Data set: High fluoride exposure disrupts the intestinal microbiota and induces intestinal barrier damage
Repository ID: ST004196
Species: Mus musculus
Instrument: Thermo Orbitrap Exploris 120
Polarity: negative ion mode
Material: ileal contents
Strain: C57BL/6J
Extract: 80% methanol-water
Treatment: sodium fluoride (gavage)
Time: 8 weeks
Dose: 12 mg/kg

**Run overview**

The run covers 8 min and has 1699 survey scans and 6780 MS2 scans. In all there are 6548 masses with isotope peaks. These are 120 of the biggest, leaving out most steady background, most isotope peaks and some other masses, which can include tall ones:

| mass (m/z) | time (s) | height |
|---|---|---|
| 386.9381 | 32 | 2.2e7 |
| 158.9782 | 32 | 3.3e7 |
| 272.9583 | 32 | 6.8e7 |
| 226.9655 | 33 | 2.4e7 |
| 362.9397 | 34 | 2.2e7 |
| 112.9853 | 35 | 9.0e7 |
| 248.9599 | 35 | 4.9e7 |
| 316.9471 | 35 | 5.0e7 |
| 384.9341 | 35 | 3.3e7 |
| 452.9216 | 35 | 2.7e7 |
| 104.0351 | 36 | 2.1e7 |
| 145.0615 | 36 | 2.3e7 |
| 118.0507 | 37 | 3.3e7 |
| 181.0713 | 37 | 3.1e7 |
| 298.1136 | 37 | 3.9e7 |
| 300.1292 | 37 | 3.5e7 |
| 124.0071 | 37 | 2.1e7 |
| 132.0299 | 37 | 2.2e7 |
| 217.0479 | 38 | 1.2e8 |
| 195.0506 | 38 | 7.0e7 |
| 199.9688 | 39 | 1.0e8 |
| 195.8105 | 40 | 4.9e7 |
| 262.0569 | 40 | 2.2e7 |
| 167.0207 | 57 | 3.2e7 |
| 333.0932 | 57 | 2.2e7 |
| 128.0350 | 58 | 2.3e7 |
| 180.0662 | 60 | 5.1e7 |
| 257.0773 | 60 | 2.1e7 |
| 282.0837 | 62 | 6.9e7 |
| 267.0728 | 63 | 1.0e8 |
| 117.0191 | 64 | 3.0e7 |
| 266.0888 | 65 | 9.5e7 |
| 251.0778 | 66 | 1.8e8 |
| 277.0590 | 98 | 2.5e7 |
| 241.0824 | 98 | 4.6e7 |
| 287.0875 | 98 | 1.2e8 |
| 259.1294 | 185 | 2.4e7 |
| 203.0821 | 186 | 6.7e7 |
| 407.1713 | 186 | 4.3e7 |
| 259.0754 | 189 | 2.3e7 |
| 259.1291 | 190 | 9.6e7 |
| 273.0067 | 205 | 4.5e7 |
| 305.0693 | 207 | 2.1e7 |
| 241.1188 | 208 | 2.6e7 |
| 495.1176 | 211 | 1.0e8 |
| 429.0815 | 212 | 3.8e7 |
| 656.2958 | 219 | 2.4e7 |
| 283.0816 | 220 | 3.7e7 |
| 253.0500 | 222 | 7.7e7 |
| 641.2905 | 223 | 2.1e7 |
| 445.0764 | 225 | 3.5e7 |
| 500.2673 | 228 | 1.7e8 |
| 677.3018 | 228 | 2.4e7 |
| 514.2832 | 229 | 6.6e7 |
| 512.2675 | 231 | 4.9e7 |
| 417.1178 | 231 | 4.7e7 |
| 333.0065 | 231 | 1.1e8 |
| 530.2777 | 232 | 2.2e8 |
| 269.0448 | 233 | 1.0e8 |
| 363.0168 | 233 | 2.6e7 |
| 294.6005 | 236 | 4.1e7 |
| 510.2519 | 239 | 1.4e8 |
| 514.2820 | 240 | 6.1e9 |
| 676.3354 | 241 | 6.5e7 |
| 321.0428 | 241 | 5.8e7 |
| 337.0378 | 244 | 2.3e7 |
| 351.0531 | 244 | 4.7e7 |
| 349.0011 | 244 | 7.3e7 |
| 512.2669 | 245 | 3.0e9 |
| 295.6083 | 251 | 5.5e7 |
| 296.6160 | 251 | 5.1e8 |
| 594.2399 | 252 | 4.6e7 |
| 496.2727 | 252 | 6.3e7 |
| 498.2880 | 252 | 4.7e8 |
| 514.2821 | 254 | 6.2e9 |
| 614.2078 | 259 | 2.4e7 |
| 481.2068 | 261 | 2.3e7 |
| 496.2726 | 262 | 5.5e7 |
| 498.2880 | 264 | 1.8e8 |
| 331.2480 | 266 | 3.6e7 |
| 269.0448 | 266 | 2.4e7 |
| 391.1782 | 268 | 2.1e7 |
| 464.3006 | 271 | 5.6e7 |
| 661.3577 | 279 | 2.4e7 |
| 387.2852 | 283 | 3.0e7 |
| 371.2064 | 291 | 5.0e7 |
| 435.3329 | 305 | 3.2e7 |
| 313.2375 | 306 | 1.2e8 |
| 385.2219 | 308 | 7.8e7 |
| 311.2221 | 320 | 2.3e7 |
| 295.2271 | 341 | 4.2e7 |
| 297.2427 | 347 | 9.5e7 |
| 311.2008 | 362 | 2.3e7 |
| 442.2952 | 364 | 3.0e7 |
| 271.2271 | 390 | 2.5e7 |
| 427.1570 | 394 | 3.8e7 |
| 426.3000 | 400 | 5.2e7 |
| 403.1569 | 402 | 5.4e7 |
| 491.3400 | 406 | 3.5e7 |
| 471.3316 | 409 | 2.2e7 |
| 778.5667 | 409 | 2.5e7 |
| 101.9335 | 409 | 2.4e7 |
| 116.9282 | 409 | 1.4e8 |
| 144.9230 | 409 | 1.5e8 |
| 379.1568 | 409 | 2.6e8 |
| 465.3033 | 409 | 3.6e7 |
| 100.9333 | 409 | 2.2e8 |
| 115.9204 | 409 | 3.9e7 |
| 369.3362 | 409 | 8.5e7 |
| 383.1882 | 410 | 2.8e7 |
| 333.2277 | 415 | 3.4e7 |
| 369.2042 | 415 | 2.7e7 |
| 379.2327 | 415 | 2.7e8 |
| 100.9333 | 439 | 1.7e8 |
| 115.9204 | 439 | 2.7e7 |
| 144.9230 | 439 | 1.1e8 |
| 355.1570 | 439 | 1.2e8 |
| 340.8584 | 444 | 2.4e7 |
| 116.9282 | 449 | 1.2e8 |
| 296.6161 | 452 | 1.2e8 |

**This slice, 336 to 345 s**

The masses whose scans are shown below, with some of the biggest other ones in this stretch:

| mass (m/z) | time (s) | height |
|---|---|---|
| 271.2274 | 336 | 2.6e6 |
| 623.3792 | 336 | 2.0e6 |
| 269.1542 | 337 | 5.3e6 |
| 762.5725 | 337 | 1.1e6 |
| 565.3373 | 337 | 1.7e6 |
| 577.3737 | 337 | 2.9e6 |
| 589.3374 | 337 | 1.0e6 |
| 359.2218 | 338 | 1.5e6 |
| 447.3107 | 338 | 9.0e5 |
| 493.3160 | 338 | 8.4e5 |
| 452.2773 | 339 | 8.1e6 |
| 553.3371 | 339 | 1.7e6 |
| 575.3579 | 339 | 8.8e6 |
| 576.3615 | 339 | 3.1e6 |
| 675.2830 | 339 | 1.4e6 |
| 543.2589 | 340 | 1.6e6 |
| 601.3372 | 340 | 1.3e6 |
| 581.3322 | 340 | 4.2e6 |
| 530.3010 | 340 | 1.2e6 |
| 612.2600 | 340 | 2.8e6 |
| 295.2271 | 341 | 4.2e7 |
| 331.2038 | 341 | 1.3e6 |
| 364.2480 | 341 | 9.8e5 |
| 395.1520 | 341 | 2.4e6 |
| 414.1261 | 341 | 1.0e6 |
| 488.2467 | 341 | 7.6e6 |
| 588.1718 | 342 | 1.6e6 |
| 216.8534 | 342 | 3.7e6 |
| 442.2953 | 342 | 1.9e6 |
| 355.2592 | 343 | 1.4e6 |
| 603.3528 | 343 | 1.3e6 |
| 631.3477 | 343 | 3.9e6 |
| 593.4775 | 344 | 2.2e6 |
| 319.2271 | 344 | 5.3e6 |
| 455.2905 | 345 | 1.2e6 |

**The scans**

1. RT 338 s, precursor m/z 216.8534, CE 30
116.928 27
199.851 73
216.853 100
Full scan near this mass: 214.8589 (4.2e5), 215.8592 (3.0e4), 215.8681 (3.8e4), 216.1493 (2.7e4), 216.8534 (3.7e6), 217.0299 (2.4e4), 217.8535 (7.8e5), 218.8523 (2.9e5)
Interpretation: Likely inorganic or metal-containing ion.

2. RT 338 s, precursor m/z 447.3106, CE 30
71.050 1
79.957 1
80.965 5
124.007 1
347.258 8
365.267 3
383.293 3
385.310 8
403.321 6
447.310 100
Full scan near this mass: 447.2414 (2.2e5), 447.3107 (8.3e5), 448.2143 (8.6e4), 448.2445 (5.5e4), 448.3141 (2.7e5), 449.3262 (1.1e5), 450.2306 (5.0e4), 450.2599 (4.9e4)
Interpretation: Ion C27H43O5-, likely [M-H]- of C27H44O5; structure open. Class: Steroids and steroid derivatives.
Assigned peaks:
- 71.050: C4H7O-
- 347.258: C22H35O3- loss of C5H8O2
- 385.310: C26H41O2- loss of CH2O3
- 403.321: C26H43O3- loss of CO2
- 447.310: precursor
Chance of each structure for C27H44O5 [M-H]-:
- 0.41 CC(=CCCC(C)C1CCC2C3C(O)CC4CC(O)CCC4(C)C3CC(O)C12C)C(=O)O
- 0.05 CC(C)CCCC(C(=O)O)=C1C(O)CC2(C)C1CCC1C2C(O)CC2CC(O)CCC21C
- 0.04 C=CCC1C(O)C2C(CC(O)C3(C)C(C(C)CCC(=O)O)CCC23)C2(C)CCC(O)CC12
- 0.03 CC(C=CC(C)C1CCC2C1C(O)CC1C2C(O)CC2CC(O)CCC21C)C(C)C(=O)O
- 0.47 none of these

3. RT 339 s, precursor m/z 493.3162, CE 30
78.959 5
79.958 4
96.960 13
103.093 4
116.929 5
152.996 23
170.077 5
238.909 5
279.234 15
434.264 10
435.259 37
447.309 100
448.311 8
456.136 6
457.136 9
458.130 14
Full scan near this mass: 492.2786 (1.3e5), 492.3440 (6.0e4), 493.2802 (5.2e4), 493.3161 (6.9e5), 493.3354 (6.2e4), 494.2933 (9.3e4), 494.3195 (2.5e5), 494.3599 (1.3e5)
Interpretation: Composition C28H45O7-; not identified further.

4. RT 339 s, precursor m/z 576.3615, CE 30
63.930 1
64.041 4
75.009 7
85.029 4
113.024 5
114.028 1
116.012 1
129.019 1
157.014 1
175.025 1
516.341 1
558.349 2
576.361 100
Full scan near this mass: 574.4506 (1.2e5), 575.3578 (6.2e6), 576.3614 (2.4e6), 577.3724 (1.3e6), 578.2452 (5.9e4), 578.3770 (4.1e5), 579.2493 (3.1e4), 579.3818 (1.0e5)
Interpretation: Small ions: 157.014 C6H5O5-, 129.019 C5H5O4-, 113.024 C5H5O3-, 85.029 C4H5O2-, 75.009 C2H3O3-. Possible markers: 113.024 (hexuronic acid or hexose fragment). Formula: undetermined. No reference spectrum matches.

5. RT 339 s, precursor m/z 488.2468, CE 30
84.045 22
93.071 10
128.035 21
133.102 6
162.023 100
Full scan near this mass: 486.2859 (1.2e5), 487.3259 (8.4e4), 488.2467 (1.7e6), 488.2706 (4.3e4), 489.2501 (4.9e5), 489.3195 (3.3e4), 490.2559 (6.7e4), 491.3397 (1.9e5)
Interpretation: Ion C27H38NO5S-, likely [M-H]- of C27H39NO5S; structure open.
Assigned peaks:
- 84.045: C4H6NO-
- 93.071: C7H9-
- 128.035: C5H6NO3-
- 133.102: C10H13-
- 162.023: C5H8NO3S-
Chance of each structure for C27H39NO5S [M-H]-:
- 0.15 CCC=CCC=CCC=CCC=CCC=CCC=CC(CC(=O)O)SCC(NC(C)=O)C(=O)O (in silico)
- 0.03 CCC=CCC=CCC=CCC=CCC=CC=CC(CCC(=O)O)SCC(NC(C)=O)C(=O)O (in silico)
- 0.82 none of these

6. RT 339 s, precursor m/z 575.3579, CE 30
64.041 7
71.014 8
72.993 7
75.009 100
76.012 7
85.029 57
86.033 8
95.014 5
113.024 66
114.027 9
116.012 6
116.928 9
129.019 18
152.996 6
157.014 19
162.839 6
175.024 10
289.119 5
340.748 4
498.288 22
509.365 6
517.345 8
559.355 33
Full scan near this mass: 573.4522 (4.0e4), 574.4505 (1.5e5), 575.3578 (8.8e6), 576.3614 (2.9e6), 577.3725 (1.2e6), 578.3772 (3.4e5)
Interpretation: Best ion formula, uncertain: C33H51O8-. Class: Steroids and steroid derivatives.
Assigned peaks:
- 71.014: C3H3O2-
- 72.993: C2HO3-
- 75.009: C2H3O3-
- 85.029: C4H5O2-
- 95.014: C5H3O2-
- 113.024: C5H5O3-
- 129.019: C5H5O4-
- 157.014: C6H5O5-
- 175.024: C6H7O6-
Chance of each structure for C33H52O8 [M-H]-:
- 0.17 calcidiol 3-O-(beta-glucuronide), C=C1CCC(OC2OC(C(=O)O)C(O)C(O)C2O)CC1=CC=C1CCCC2(C)C1CCC2C(C)CCCC(C)(C)O
- 0.08 calcidiol 25-O-(beta-glucuronide), C=C1CCC(O)CC1=CC=C1CCCC2(C)C1CCC2C(C)CCCC(C)(C)OC1OC(C(=O)O)C(O)C(O)C1O
- 0.75 none of these

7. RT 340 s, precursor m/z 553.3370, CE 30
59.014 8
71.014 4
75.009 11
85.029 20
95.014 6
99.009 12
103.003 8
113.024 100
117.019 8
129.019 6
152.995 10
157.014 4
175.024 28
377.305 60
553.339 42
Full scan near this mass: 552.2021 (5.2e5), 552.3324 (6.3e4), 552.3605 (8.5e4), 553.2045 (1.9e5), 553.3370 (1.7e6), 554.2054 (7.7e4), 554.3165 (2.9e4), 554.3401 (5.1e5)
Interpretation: Best ion formula, uncertain: C30H49O9-.
Assigned peaks:
- 59.014: C2H3O2-
- 71.014: C3H3O2-
- 75.009: C2H3O3-
- 85.029: C4H5O2-
- 95.014: C5H3O2-
- 99.009: C4H3O3-
- 103.003: C3H3O4-
- 113.024: C5H5O3-
- 117.019: C4H5O4-
- 129.019: C5H5O4-
- 157.014: C6H5O5-
- 175.024: C6H7O6-
- 377.305: C24H41O3- loss of C6H8O6
- 553.339: precursor

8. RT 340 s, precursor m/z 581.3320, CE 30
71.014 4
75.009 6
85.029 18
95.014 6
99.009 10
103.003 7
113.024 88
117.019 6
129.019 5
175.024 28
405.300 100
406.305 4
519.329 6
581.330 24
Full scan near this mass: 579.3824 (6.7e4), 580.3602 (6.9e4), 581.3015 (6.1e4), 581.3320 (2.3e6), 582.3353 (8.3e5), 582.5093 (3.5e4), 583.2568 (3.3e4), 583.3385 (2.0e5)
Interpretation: Composition C31H49O10-; not identified further.
Assigned peaks:
- 71.014: C3H3O2-
- 75.009: C2H3O3-
- 85.029: C4H5O2-
- 95.014: C5H3O2-
- 99.009: C4H3O3-
- 103.003: C3H3O4-
- 113.024: C5H5O3-
- 117.019: C4H5O4-
- 129.019: C5H5O4-
- 175.024: C6H7O6-
- 405.300: C25H41O4- loss of C6H8O6
- 581.330: precursor

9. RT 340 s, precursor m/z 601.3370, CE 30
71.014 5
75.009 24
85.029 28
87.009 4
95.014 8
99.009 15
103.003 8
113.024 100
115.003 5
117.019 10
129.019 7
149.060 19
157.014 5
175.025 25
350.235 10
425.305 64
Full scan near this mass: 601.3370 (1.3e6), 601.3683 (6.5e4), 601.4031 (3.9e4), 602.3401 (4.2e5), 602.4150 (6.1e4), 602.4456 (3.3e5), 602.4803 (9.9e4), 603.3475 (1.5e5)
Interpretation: Composition C34H49O9-; not identified further.
Assigned peaks:
- 71.014: C3H3O2-
- 75.009: C2H3O3-
- 85.029: C4H5O2-
- 87.009: C3H3O3-
- 95.014: C5H3O2-
- 99.009: C4H3O3-
- 103.003: C3H3O4-
- 113.024: C5H5O3-
- 115.003: C4H3O4-
- 117.019: C4H5O4-
- 129.019: C5H5O4-
- 149.060: C9H9O2-
- 157.014: C6H5O5-
- 175.025: C6H7O6-
- 425.305: C28H41O3- loss of C6H8O6

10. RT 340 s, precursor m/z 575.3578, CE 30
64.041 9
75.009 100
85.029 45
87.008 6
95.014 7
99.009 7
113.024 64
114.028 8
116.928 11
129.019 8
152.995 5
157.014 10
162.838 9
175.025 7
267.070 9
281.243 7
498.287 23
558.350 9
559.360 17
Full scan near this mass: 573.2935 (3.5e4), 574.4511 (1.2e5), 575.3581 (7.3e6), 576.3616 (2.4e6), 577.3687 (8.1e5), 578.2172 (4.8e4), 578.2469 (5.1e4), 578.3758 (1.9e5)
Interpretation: Best ion formula, uncertain: C33H51O8-. Class: Steroids and steroid derivatives.
Assigned peaks:
- 75.009: C2H3O3-
- 85.029: C4H5O2-
- 87.008: C3H3O3-
- 95.014: C5H3O2-
- 99.009: C4H3O3-
- 113.024: C5H5O3-
- 129.019: C5H5O4-
- 157.014: C6H5O5-
- 175.025: C6H7O6-
Chance of each structure for C33H52O8 [M-H]-:
- 0.17 calcidiol 3-O-(beta-glucuronide), C=C1CCC(OC2OC(C(=O)O)C(O)C(O)C2O)CC1=CC=C1CCCC2(C)C1CCC2C(C)CCCC(C)(C)O
- 0.08 calcidiol 25-O-(beta-glucuronide), C=C1CCC(O)CC1=CC=C1CCCC2(C)C1CCC2C(C)CCCC(C)(C)OC1OC(C(=O)O)C(O)C(O)C1O
- 0.75 none of these

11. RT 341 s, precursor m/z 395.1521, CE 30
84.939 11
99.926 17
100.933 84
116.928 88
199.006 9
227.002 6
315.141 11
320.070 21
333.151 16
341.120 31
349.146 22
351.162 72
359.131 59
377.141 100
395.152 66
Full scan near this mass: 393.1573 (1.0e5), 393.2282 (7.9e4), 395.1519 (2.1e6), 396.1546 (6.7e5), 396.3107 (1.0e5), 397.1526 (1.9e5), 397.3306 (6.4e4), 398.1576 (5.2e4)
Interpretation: Losses from the precursor: H2O to 377.141, 2 H2O to 359.131, CO2 to 351.162, 3 H2O to 341.120. Formula: undetermined. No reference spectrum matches.

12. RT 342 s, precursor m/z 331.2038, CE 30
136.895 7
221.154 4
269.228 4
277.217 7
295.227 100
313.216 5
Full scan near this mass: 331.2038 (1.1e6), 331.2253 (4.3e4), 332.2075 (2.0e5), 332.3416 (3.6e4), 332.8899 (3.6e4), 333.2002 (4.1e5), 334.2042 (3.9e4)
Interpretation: Best ion formula, uncertain: C18H32ClO3-. A better scan would help confirm this.
Assigned peaks:
- 277.217: C18H29O2-
- 295.227: C18H31O3- loss of HCl

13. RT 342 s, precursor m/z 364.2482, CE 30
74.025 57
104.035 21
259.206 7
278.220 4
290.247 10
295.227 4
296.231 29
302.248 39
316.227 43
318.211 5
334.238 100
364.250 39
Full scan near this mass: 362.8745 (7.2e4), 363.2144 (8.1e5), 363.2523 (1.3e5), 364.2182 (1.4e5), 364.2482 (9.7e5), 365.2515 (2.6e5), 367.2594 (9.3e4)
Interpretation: A weak lead: FA 18:3 amide of serine, C21H35NO4, [M-H]-.
Assigned peaks:
- 74.025: C2H4NO2-
- 104.035: C3H6NO3-
- 259.206: C18H27O- loss of C3H7NO3
- 295.227: C18H31O3- loss of C3H3NO
- 302.248: C20H32NO- loss of CH2O3
- 316.227: C20H30NO2- loss of CH4O2
- 334.238: C20H32NO3- loss of CH2O
- 364.250: precursor

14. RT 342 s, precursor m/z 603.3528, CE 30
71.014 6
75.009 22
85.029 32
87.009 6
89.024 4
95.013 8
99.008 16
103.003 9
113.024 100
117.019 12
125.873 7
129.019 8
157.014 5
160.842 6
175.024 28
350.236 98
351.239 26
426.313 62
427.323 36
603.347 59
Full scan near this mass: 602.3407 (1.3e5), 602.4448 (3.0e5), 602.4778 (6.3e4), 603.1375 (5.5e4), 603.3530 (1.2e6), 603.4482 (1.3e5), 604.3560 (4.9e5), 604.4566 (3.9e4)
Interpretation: Small ions: 157.014 C6H5O5-, 129.019 C5H5O4-, 117.019 C4H5O4-, 113.024 C5H5O3-, 103.003 C3H3O4-, 99.008 C4H3O3-, 95.013 C5H3O2-, 87.009 C3H3O3-, 85.029 C4H5O2-, 75.009 C2H3O3-, 71.014 C3H3O2-. Possible markers: 113.024 (hexuronic acid or hexose fragment). Formula: undetermined. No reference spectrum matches.

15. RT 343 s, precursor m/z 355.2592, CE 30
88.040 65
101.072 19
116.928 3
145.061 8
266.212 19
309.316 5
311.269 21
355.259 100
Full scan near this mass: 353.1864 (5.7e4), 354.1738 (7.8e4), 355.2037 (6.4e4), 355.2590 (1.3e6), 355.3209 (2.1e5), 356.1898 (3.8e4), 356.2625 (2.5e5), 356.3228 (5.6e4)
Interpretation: Composition C19H35N2O4-; not identified further. Class: Carboxylic acids and derivatives.
Assigned peaks:
- 88.040: C3H6NO2-
- 101.072: C4H9N2O-
- 145.061: C5H9N2O3-
- 266.212: C16H28NO2- loss of C3H7NO2
- 311.269: C18H35N2O2- loss of CO2
- 355.259: precursor

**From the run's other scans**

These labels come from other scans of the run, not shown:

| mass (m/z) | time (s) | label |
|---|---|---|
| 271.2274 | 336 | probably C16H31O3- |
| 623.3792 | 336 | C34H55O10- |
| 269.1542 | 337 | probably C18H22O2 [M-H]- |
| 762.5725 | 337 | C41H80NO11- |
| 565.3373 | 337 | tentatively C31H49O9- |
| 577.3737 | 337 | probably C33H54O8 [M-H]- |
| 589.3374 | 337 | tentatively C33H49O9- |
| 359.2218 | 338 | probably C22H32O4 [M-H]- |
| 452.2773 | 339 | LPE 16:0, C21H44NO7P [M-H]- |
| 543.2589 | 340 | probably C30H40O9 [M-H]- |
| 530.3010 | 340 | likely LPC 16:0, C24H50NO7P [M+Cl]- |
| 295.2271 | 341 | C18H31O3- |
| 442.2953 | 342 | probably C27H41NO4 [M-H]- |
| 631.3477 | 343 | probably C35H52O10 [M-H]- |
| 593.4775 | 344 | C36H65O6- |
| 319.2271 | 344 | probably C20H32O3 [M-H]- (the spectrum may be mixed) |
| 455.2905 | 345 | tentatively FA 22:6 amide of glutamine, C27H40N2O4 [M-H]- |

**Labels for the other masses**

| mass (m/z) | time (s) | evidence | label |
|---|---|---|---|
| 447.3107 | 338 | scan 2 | probably C27H44O5 [M-H]- |
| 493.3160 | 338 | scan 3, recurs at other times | probably C28H45O7- (perhaps background, or a peak's tail) |
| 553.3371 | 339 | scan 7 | tentatively C30H49O9- |
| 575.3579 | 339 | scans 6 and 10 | tentatively C33H51O8- |
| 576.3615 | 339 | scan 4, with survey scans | probably an isotope peak of 575.3579 |
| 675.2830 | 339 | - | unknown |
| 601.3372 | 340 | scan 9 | C34H49O9- |
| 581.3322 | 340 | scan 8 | C31H49O10- |
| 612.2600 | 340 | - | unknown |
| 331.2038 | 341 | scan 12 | tentatively C18H32ClO3- |
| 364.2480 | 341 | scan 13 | tentatively FA 18:3 amide of serine, C21H35NO4 [M-H]- |
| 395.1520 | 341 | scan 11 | unknown |
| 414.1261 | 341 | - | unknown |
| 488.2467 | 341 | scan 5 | probably C27H39NO5S [M-H]- |
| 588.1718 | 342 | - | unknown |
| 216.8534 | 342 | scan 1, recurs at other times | probably an inorganic or metal-containing ion (perhaps background, or a peak's tail) |
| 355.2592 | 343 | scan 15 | C19H35N2O4- |
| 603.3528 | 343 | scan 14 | unknown |